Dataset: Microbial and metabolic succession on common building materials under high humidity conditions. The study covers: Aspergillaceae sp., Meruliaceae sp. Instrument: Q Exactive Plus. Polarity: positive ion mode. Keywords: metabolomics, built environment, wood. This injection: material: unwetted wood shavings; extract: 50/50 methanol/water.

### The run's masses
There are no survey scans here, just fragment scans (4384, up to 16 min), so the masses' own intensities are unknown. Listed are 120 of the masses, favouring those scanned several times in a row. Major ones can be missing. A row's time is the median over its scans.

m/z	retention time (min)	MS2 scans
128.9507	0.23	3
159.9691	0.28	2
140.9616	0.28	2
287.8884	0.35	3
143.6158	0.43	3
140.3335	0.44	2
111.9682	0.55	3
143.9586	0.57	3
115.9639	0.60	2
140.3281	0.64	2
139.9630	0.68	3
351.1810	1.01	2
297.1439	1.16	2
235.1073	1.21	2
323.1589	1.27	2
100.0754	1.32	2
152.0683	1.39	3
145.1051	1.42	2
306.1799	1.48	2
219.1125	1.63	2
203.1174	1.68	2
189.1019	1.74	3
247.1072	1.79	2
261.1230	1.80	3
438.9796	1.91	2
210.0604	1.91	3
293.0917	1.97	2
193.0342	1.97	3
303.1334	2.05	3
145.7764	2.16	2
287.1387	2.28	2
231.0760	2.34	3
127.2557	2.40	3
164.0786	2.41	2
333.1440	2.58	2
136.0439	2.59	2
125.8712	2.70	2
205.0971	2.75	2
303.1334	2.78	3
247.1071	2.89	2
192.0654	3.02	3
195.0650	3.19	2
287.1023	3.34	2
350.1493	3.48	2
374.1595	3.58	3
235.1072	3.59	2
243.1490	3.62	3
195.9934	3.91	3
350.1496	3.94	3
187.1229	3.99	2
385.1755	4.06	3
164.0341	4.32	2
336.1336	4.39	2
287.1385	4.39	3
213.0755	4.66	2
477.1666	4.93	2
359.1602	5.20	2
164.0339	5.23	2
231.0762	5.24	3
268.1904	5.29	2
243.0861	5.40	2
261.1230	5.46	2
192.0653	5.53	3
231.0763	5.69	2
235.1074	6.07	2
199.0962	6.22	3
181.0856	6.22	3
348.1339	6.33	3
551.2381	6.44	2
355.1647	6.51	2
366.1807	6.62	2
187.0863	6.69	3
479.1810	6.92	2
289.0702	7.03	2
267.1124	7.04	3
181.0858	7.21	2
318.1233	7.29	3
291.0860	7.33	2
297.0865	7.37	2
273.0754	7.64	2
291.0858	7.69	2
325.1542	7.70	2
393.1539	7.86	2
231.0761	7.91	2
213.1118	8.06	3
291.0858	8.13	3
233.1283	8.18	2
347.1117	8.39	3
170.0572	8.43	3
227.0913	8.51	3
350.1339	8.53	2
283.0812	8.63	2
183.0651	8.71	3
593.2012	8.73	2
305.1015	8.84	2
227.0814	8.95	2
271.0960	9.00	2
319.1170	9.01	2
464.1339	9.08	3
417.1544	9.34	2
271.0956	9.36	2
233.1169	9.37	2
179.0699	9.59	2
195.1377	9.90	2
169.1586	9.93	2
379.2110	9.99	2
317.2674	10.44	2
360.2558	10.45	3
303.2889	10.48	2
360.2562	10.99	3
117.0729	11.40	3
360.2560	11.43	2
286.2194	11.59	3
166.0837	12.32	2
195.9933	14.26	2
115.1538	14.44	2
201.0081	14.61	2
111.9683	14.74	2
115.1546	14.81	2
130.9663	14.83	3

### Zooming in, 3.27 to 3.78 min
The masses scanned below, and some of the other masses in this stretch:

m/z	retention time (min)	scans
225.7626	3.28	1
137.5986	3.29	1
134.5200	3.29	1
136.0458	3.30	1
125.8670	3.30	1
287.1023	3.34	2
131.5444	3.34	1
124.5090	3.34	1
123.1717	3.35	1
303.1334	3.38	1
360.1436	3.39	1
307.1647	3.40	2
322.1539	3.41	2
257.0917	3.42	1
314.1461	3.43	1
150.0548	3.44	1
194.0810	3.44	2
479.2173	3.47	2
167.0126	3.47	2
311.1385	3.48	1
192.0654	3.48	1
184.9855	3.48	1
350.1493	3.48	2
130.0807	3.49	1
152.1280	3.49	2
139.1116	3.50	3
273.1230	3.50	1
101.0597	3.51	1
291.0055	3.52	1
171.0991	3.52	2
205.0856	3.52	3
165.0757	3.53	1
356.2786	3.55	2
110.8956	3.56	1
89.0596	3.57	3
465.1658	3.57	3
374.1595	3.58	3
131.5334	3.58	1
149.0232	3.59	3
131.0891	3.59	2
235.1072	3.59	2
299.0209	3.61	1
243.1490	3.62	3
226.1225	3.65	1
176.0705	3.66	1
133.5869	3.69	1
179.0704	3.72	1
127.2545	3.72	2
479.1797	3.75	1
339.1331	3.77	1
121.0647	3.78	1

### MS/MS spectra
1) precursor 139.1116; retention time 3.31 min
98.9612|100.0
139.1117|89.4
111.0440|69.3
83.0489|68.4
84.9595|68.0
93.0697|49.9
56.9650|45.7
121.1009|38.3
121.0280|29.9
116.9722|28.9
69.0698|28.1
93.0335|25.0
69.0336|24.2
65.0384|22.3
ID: Ion formula C9H15O+; adduct and structure open.

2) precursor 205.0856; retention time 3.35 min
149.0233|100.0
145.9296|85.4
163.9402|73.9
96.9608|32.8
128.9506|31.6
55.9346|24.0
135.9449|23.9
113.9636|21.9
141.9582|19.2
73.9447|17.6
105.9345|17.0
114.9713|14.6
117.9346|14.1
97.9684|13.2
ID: Tentatively Monobutyl phthalate, CCCCOC(=O)c1ccccc1C(=O)O or a related isomer (C12H14O4, [M+H-H2O]+). Much of the strong signal is not assigned to this ion.

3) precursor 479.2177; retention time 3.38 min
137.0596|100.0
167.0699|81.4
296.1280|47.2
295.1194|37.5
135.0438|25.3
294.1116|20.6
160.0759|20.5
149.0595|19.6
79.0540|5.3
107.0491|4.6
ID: Ion formula C27H31N2O6+; adduct and structure open. Estimated probability 0.96.
Assigned peaks: 296.1280 C18H18NO3+; 295.1194 C18H17NO3+•; 294.1116 C18H16NO3+; 167.0699 C9H11O3+; 160.0759 C10H10NO+; 149.0595 C9H9O2+; 137.0596 C8H9O2+; 135.0438 C8H7O2+; 107.0491 C7H7O+; 79.0540 C6H7+

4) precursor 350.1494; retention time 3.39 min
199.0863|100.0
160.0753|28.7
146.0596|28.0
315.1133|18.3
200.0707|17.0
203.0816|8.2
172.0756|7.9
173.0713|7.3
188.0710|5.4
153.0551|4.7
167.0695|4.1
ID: C20H20N3O3+; most likely C20H19N3O3 as [M+H]+. No structure assigned. Estimated probability 0.91. Likely class: Indoles and derivatives.
Assigned peaks: 315.1133 C20H15N2O2+ (loss of H2O + NH3); 203.0816 C11H11N2O2+; 200.0707 C12H10NO2+; 199.0863 C12H11N2O+; 188.0710 C11H10NO2+; 173.0713 C10H9N2O+; 172.0756 C11H10NO+; 167.0695 C9H11O3+; 160.0753 C10H10NO+; 153.0551 C8H9O3+; 146.0596 C9H8NO+

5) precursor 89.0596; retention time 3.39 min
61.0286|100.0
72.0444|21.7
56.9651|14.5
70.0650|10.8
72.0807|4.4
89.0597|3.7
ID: Losses from the precursor: C2H4 to 61.0286. By mass alone: 61.0286 C2H5O2+. No confident formula. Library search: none.

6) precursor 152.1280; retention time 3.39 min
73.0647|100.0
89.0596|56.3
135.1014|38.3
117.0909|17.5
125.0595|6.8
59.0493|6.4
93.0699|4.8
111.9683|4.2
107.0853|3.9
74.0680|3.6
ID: [M+NH4]+ of C6H14O3; best candidate, uncertain: 2-(2-Ethoxyethoxy)ethanol, CCOCCOCCO. Estimated probability 0.54. Likely class: Organooxygen compounds.
Ranked candidates for C6H14O3 [M+NH4]+: 2-(2-Ethoxyethoxy)ethanol, CCOCCOCCO (0.54); not listed (0.46)
Assigned peaks: 135.1014 C6H15O3+ (loss of NH3); 117.0909 C6H13O2+ (loss of H2O + NH3); 89.0596 C4H9O2+; 73.0647 C4H9O+; 59.0493 C3H7O+

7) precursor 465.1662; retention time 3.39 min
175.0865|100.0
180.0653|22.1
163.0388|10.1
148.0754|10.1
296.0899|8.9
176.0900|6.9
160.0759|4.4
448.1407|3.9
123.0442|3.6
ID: Tentative composition C25H25N2O7+. This scan alone may not settle the call. Estimated probability 0.76.
Assigned peaks: 296.0899 C17H14NO4+; 180.0653 C9H10NO3+; 175.0865 C10H11N2O+; 163.0388 C9H7O3+; 160.0759 C10H10NO+; 148.0754 C9H10NO+

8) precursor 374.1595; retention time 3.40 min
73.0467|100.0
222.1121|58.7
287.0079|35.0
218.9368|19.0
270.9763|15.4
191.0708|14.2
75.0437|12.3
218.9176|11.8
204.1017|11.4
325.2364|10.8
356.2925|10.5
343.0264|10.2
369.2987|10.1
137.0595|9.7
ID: C20H24NO6+; most likely C20H23NO6 as [M+H]+. No structure assigned. Much of the strong signal is not assigned to this ion.

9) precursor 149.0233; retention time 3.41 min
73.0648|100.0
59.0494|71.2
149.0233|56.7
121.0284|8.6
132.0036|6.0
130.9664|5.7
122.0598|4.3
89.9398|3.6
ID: Tentative composition C8H5O3+. May be an in-source fragment. Much of the strong signal is not assigned to this ion.

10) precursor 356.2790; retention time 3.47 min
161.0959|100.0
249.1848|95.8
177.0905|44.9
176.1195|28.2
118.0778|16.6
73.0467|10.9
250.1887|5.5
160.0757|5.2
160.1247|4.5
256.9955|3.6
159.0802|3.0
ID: [M+NH4]+ of C20H34O4; best candidate, uncertain: 1,4-bis(2-tert-butylperoxypropan-2-yl)benzene, CC(C)(C)OOC(C)(C)c1ccc(C(C)(C)OOC(C)(C)C)cc1. Estimated probability 0.57.
Ranked candidates for C20H34O4 [M+NH4]+: 1,4-bis(2-tert-butylperoxypropan-2-yl)benzene, CC(C)(C)OOC(C)(C)c1ccc(C(C)(C)OOC(C)(C)C)cc1 (0.57); not listed (0.43)
Assigned peaks: 177.0905 C11H13O2+; 176.1195 C12H16O+•; 161.0959 C11H13O+; 160.0757 C10H10NO+; 118.0778 C9H10+•

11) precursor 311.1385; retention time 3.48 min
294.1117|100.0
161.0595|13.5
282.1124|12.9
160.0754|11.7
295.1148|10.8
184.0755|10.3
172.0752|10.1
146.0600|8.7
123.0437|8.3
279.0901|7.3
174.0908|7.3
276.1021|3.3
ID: Likely Oc1ccc2[nH]c3c(c2c1)CCNC3Cc1ccc(O)c(O)c1 (C18H18N2O3, [M+H]+). Estimated probability 0.74. Likely class: Harmala alkaloids.
Ranked candidates for C18H18N2O3 [M+H]+: Oc1ccc2[nH]c3c(c2c1)CCNC3Cc1ccc(O)c(O)c1 (0.74); Oc1ccc2[nH]cc(CC3NCCc4cc(O)c(O)cc43)c2c1 (0.03); not listed (0.23)
Assigned peaks: 294.1117 C18H16NO3+ (loss of NH3); 282.1124 C17H16NO3+ (loss of CH3N); 184.0755 C12H10NO+; 174.0908 C11H12NO+; 172.0752 C11H10NO+; 161.0595 C10H9O2+; 160.0754 C10H10NO+; 146.0600 C9H8NO+; 123.0437 C7H7O2+

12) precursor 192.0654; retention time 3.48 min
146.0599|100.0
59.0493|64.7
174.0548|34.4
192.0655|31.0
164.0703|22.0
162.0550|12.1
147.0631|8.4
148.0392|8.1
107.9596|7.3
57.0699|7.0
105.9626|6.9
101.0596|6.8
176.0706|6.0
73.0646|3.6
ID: C10H10NO3+; most likely C10H9NO3 as [M+H]+. No structure assigned. Estimated probability 0.84.
Assigned peaks: 192.0655 precursor; 174.0548 C10H8NO2+ (loss of H2O); 164.0703 C9H10NO2+ (loss of CO); 162.0550 C9H8NO2+ (loss of CH2O); 148.0392 C8H6NO2+ (loss of C2H4O); 146.0599 C9H8NO+ (loss of CH2O2)

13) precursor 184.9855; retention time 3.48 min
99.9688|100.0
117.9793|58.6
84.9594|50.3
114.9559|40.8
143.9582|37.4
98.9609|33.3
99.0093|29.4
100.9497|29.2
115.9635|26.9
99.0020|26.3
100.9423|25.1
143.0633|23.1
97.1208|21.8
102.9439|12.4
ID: Likely inorganic or metal-containing ion. Estimated probability 0.80.

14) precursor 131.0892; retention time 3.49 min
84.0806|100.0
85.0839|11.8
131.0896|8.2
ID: C6H12NO2+; most likely C6H11NO2 as [M+H]+. No structure assigned. What was isolated is the M+1 isotope of that ion. Estimated probability 0.86.

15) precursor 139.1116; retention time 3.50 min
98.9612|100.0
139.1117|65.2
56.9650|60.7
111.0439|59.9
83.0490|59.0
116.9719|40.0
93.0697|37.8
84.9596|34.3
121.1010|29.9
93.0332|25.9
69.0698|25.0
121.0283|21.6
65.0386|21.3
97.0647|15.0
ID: Ion formula C9H15O+; adduct and structure open. Much of the strong signal is not assigned to this ion.

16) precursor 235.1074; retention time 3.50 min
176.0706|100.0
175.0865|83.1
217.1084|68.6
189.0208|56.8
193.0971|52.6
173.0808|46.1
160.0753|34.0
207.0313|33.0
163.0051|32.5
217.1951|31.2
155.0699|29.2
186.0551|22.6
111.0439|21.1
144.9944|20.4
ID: C12H15N2O3+; most likely C12H14N2O3 as [M+H]+. No structure assigned. Estimated probability 0.93.
Assigned peaks: 193.0971 C10H13N2O2+ (loss of C2H2O); 186.0551 C11H8NO2+; 176.0706 C10H10NO2+ (loss of C2H5NO); 175.0865 C10H11N2O+ (loss of C2H4O2); 160.0753 C10H10NO+ (loss of C2H5NO2); 155.0699 C8H11O3+ (loss of C4H4N2); 111.0439 C6H7O2+

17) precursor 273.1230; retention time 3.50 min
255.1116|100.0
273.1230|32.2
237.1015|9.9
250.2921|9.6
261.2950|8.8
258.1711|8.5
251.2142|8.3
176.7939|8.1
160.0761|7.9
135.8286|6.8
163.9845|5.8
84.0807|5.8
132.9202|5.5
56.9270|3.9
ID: C15H17N2O3+; most likely C15H16N2O3 as [M+H]+. No structure assigned. Estimated probability 0.93.
Ranked candidates for C15H16N2O3 [M+H]+: 2-morpholin-4-yl-5-pyrrol-1-ylbenzoic acid, O=C(O)c1cc(-n2cccc2)ccc1N1CCOCC1 (0.37); not listed (0.63)
Assigned peaks: 273.1230 precursor; 255.1116 C15H15N2O2+ (loss of H2O); 237.1015 C15H13N2O+ (loss of 2 H2O); 160.0761 C10H10NO+; 84.0807 C5H10N+

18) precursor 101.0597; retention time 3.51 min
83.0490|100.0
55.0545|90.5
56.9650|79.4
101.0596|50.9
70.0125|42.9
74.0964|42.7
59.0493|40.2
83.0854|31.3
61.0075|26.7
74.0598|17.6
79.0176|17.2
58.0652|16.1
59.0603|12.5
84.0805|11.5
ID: Losses from the precursor: H2O to 83.0490, C2H2O to 59.0493, CH2O2 to 55.0545. By mass alone: 83.0490 C5H7O+, 59.0603 C2H7N2+, 59.0493 C3H7O+, 55.0545 C4H7+. No confident formula. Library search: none.

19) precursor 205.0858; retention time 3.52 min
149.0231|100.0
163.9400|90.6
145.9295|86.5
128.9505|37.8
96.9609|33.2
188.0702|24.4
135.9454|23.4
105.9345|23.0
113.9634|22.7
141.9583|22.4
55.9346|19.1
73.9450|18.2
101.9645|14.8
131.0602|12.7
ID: Tentatively Monobutyl phthalate, CCCCOC(=O)c1ccccc1C(=O)O or a related isomer (C12H14O4, [M+H-H2O]+). Much of the strong signal is not assigned to this ion.

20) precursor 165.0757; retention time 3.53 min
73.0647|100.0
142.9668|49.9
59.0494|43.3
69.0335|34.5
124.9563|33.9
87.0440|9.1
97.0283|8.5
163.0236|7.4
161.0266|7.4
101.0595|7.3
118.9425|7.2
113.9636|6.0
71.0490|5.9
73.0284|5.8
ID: By mass alone: 101.0595 C5H9O2+, 87.0440 C4H7O2+, 73.0647 C4H9O+, 73.0284 C3H5O2+, 71.0490 C4H7O+, 59.0494 C3H7O+. No confident formula. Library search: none.

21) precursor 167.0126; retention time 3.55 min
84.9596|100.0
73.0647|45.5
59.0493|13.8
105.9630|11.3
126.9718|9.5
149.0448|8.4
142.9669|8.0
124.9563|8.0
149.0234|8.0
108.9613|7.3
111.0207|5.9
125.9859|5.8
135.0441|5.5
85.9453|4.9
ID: By mass alone: 59.0493 C3H7O+. No confident formula. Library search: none.

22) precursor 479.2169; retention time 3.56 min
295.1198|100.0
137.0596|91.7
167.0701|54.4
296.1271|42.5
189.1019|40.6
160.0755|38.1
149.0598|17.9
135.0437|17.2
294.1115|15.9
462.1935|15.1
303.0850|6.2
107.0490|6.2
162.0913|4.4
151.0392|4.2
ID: Ion formula C27H31N2O6+; adduct and structure open. Estimated probability 0.96.
Assigned peaks: 303.0850 C16H15O6+; 296.1271 C18H18NO3+; 295.1198 C18H17NO3+•; 294.1115 C18H16NO3+; 189.1019 C11H13N2O+; 167.0701 C9H11O3+; 162.0913 C10H12NO+; 160.0755 C10H10NO+; 151.0392 C8H7O3+; 149.0598 C9H9O2+; 137.0596 C8H9O2+; 135.0437 C8H7O2+; 107.0490 C7H7O+

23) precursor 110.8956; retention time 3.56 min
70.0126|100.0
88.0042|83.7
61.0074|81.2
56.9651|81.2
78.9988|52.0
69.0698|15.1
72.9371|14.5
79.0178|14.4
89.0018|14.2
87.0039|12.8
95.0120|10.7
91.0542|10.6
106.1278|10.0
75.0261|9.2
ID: No confident formula. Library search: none.

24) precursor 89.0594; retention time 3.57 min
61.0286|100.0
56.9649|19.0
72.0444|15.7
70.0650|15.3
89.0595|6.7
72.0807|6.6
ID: Losses from the precursor: C2H4 to 61.0286. By mass alone: 61.0286 C2H5O2+. No confident formula. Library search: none.

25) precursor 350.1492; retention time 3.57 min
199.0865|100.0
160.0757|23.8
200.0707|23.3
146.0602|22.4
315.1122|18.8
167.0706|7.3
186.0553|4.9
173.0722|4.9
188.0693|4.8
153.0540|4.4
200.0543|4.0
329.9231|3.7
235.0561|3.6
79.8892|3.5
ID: C20H20N3O3+; most likely C20H19N3O3 as [M+H]+. No structure assigned. Estimated probability 0.90. Likely class: Indoles and derivatives.
Assigned peaks: 315.1122 C20H15N2O2+ (loss of H2O + NH3); 200.0707 C12H10NO2+; 199.0865 C12H11N2O+; 188.0693 C11H10NO2+; 186.0553 C11H8NO2+; 167.0706 C9H11O3+; 160.0757 C10H10NO+; 153.0540 C8H9O3+; 146.0602 C9H8NO+

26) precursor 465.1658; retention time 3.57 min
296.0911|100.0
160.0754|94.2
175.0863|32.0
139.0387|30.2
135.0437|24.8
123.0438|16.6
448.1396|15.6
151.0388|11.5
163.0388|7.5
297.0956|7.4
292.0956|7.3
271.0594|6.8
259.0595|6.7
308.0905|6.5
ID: Tentative composition C25H25N2O7+. Estimated probability 0.85.
Assigned peaks: 448.1396 C25H22NO7+ (loss of NH3); 308.0905 C18H14NO4+; 296.0911 C17H14NO4+; 292.0956 C18H14NO3+; 271.0594 C15H11O5+; 259.0595 C14H11O5+; 175.0863 C10H11N2O+; 163.0388 C9H7O3+; 160.0754 C10H10NO+; 151.0388 C8H7O3+; 139.0387 C7H7O3+; 135.0437 C8H7O2+; 123.0438 C7H7O2+

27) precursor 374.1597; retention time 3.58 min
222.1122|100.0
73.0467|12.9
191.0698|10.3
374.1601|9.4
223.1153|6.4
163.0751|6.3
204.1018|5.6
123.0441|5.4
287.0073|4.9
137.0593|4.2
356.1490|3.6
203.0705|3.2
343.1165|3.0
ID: C20H24NO6+; most likely C20H23NO6 as [M+H]+. No structure assigned. Estimated probability 0.95.
Assigned peaks: 374.1601 precursor; 222.1122 C12H16NO3+; 204.1018 C12H14NO2+; 191.0698 C11H11O3+; 163.0751 C10H11O2+; 137.0593 C8H9O2+; 123.0441 C7H7O2+

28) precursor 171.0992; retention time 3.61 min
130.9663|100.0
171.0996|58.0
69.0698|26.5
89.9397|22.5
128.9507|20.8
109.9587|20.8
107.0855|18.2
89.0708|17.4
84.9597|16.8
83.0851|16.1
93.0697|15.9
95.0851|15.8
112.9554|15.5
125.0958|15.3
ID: Ion formula C7H16NaO3+; adduct and structure open. Another ion of the same compound would help confirm this. Much of the strong signal is not assigned to this ion.

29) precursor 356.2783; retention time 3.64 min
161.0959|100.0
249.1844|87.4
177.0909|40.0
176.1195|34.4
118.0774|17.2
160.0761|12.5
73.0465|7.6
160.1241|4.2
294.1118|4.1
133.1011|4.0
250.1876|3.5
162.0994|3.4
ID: [M+NH4]+ of C20H34O4; best candidate, uncertain: 1,4-bis(2-tert-butylperoxypropan-2-yl)benzene, CC(C)(C)OOC(C)(C)c1ccc(C(C)(C)OOC(C)(C)C)cc1. Estimated probability 0.56.
Ranked candidates for C20H34O4 [M+NH4]+: 1,4-bis(2-tert-butylperoxypropan-2-yl)benzene, CC(C)(C)OOC(C)(C)c1ccc(C(C)(C)OOC(C)(C)C)cc1 (0.56); not listed (0.44)
Assigned peaks: 177.0909 C11H13O2+; 176.1195 C12H16O+•; 161.0959 C11H13O+; 160.0761 C10H10NO+; 118.0774 C9H10+•

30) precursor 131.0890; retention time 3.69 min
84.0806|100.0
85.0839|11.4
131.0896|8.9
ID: Tentative composition C6H12NO2+. What was isolated is the M+1 isotope of that ion. Estimated probability 0.57.

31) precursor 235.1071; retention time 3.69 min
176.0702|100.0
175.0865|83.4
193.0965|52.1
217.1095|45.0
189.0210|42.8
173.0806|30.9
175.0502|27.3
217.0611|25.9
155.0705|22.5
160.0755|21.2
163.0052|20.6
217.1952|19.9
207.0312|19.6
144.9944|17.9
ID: C12H15N2O3+; most likely C12H14N2O3 as [M+H]+. No structure assigned. Estimated probability 0.93.
Assigned peaks: 193.0965 C10H13N2O2+ (loss of C2H2O); 176.0702 C10H10NO2+ (loss of C2H5NO); 175.0865 C10H11N2O+ (loss of C2H4O2); 175.0502 C9H7N2O2+ (loss of C3H8O); 160.0755 C10H10NO+ (loss of C2H5NO2); 155.0705 C8H11O3+ (loss of C4H4N2)

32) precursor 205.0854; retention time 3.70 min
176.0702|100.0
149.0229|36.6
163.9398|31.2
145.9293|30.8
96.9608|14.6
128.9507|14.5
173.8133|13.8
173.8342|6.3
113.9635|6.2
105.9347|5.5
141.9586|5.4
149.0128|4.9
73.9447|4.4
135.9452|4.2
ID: Ion formula C12H13O3+; adduct and structure open. This scan alone may not settle the call. Much of the strong signal is not assigned to this ion.

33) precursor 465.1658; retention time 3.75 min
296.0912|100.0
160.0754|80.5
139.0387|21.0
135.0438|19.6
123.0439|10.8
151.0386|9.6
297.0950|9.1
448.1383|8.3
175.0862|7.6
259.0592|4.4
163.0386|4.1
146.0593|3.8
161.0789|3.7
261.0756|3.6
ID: Tentative composition C25H25N2O7+. Estimated probability 0.85.
Assigned peaks: 448.1383 C25H22NO7+ (loss of NH3); 296.0912 C17H14NO4+; 259.0592 C14H11O5+; 175.0862 C10H11N2O+; 163.0386 C9H7O3+; 160.0754 C10H10NO+; 151.0386 C8H7O3+; 139.0387 C7H7O3+; 135.0438 C8H7O2+; 123.0439 C7H7O2+

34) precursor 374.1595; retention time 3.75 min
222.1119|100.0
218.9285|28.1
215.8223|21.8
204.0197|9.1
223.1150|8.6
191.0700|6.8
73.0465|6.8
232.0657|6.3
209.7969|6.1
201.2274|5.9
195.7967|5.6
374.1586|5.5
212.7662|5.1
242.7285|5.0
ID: C20H24NO6+; most likely C20H23NO6 as [M+H]+. No structure assigned. Estimated probability 0.81.
Ranked candidates for C20H23NO6 [M+H]+: OC(CNCC1COc2ccccc2O1)COc1ccc2c(c1)OCCO2 (0.06); OC(CNCC1COc2ccccc2O1)COc1cccc2c1OCCO2 (0.05); OC(CNCC1COc2ccccc2O1)COc1ccc2c(c1)CCOO2 (0.04); not listed (0.85)
Assigned peaks: 374.1586 precursor; 222.1119 C12H16NO3+; 191.0700 C11H11O3+

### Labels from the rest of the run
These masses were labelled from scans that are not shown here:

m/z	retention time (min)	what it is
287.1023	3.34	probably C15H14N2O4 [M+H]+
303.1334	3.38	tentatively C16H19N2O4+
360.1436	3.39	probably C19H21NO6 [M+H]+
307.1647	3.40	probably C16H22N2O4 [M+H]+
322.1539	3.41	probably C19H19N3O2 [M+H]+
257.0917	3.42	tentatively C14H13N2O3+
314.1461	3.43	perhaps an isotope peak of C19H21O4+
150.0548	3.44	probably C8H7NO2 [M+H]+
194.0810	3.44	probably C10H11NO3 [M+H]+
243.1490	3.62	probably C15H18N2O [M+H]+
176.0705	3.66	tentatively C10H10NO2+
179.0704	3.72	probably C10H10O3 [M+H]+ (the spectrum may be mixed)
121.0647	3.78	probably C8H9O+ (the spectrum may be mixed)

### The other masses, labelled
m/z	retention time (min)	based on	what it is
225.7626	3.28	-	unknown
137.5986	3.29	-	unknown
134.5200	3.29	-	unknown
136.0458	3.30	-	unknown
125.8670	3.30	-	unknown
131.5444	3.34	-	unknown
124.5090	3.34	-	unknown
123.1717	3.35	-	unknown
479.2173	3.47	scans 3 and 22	C27H31N2O6+
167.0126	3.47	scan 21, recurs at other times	unknown (perhaps background, or a peak's tail)
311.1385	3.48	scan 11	likely Oc1ccc2[nH]c3c(c2c1)CCNC3Cc1ccc(O)c(O)c1, C18H18N2O3 [M+H]+
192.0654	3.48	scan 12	probably C10H9NO3 [M+H]+
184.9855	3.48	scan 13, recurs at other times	probably an inorganic or metal-containing ion (perhaps background, or a peak's tail)
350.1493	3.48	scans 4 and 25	probably C20H19N3O3 [M+H]+
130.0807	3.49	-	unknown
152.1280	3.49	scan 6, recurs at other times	tentatively 2-(2-Ethoxyethoxy)ethanol, C6H14O3 [M+NH4]+, usually a lab contaminant (perhaps background, or a peak's tail)
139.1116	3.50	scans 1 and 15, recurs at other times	probably C9H15O+ (perhaps background, or a peak's tail)
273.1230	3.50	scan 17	probably C15H16N2O3 [M+H]+
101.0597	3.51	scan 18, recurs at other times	unknown (perhaps background, or a peak's tail)
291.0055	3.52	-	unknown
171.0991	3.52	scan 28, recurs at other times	probably C7H16NaO3+ (the spectrum may be mixed) (perhaps background, or a peak's tail)
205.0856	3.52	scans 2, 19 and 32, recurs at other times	tentatively Monobutyl phthalate or an isomer, C12H14O4 [M+H-H2O]+ (the spectrum may be mixed), usually a lab contaminant (perhaps background, or a peak's tail)
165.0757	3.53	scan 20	unknown
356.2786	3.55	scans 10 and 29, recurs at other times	tentatively 1,4-bis(2-tert-butylperoxypropan-2-yl)benzene, C20H34O4 [M+NH4]+, usually a lab contaminant (perhaps background, or a peak's tail)
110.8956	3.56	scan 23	unknown
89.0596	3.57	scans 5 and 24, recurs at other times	unknown (perhaps background, or a peak's tail)
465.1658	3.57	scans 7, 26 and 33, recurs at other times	tentatively C25H25N2O7+ (perhaps background, or a peak's tail)
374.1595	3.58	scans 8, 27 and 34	probably C20H23NO6 [M+H]+ (the spectrum may be mixed)
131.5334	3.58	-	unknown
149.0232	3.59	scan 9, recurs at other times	tentatively C8H5O3+ (the spectrum may be mixed) (perhaps background, or a peak's tail)
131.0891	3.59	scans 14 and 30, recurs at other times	perhaps an isotope peak of C6H12NO2+ (perhaps background, or a peak's tail)
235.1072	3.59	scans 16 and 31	probably C12H14N2O3 [M+H]+
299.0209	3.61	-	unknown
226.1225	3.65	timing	probably [M+H-NH3]+ of the molecule that gives 243.1490 (C15H18N2O)
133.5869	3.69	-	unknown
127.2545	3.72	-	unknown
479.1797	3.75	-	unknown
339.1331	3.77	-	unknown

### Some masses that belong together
- At 3.62 min, 2 masses probably come from one molecule, C15H18N2O: 243.1490 [M+H]+ and 226.1225 [M+H-NH3]+.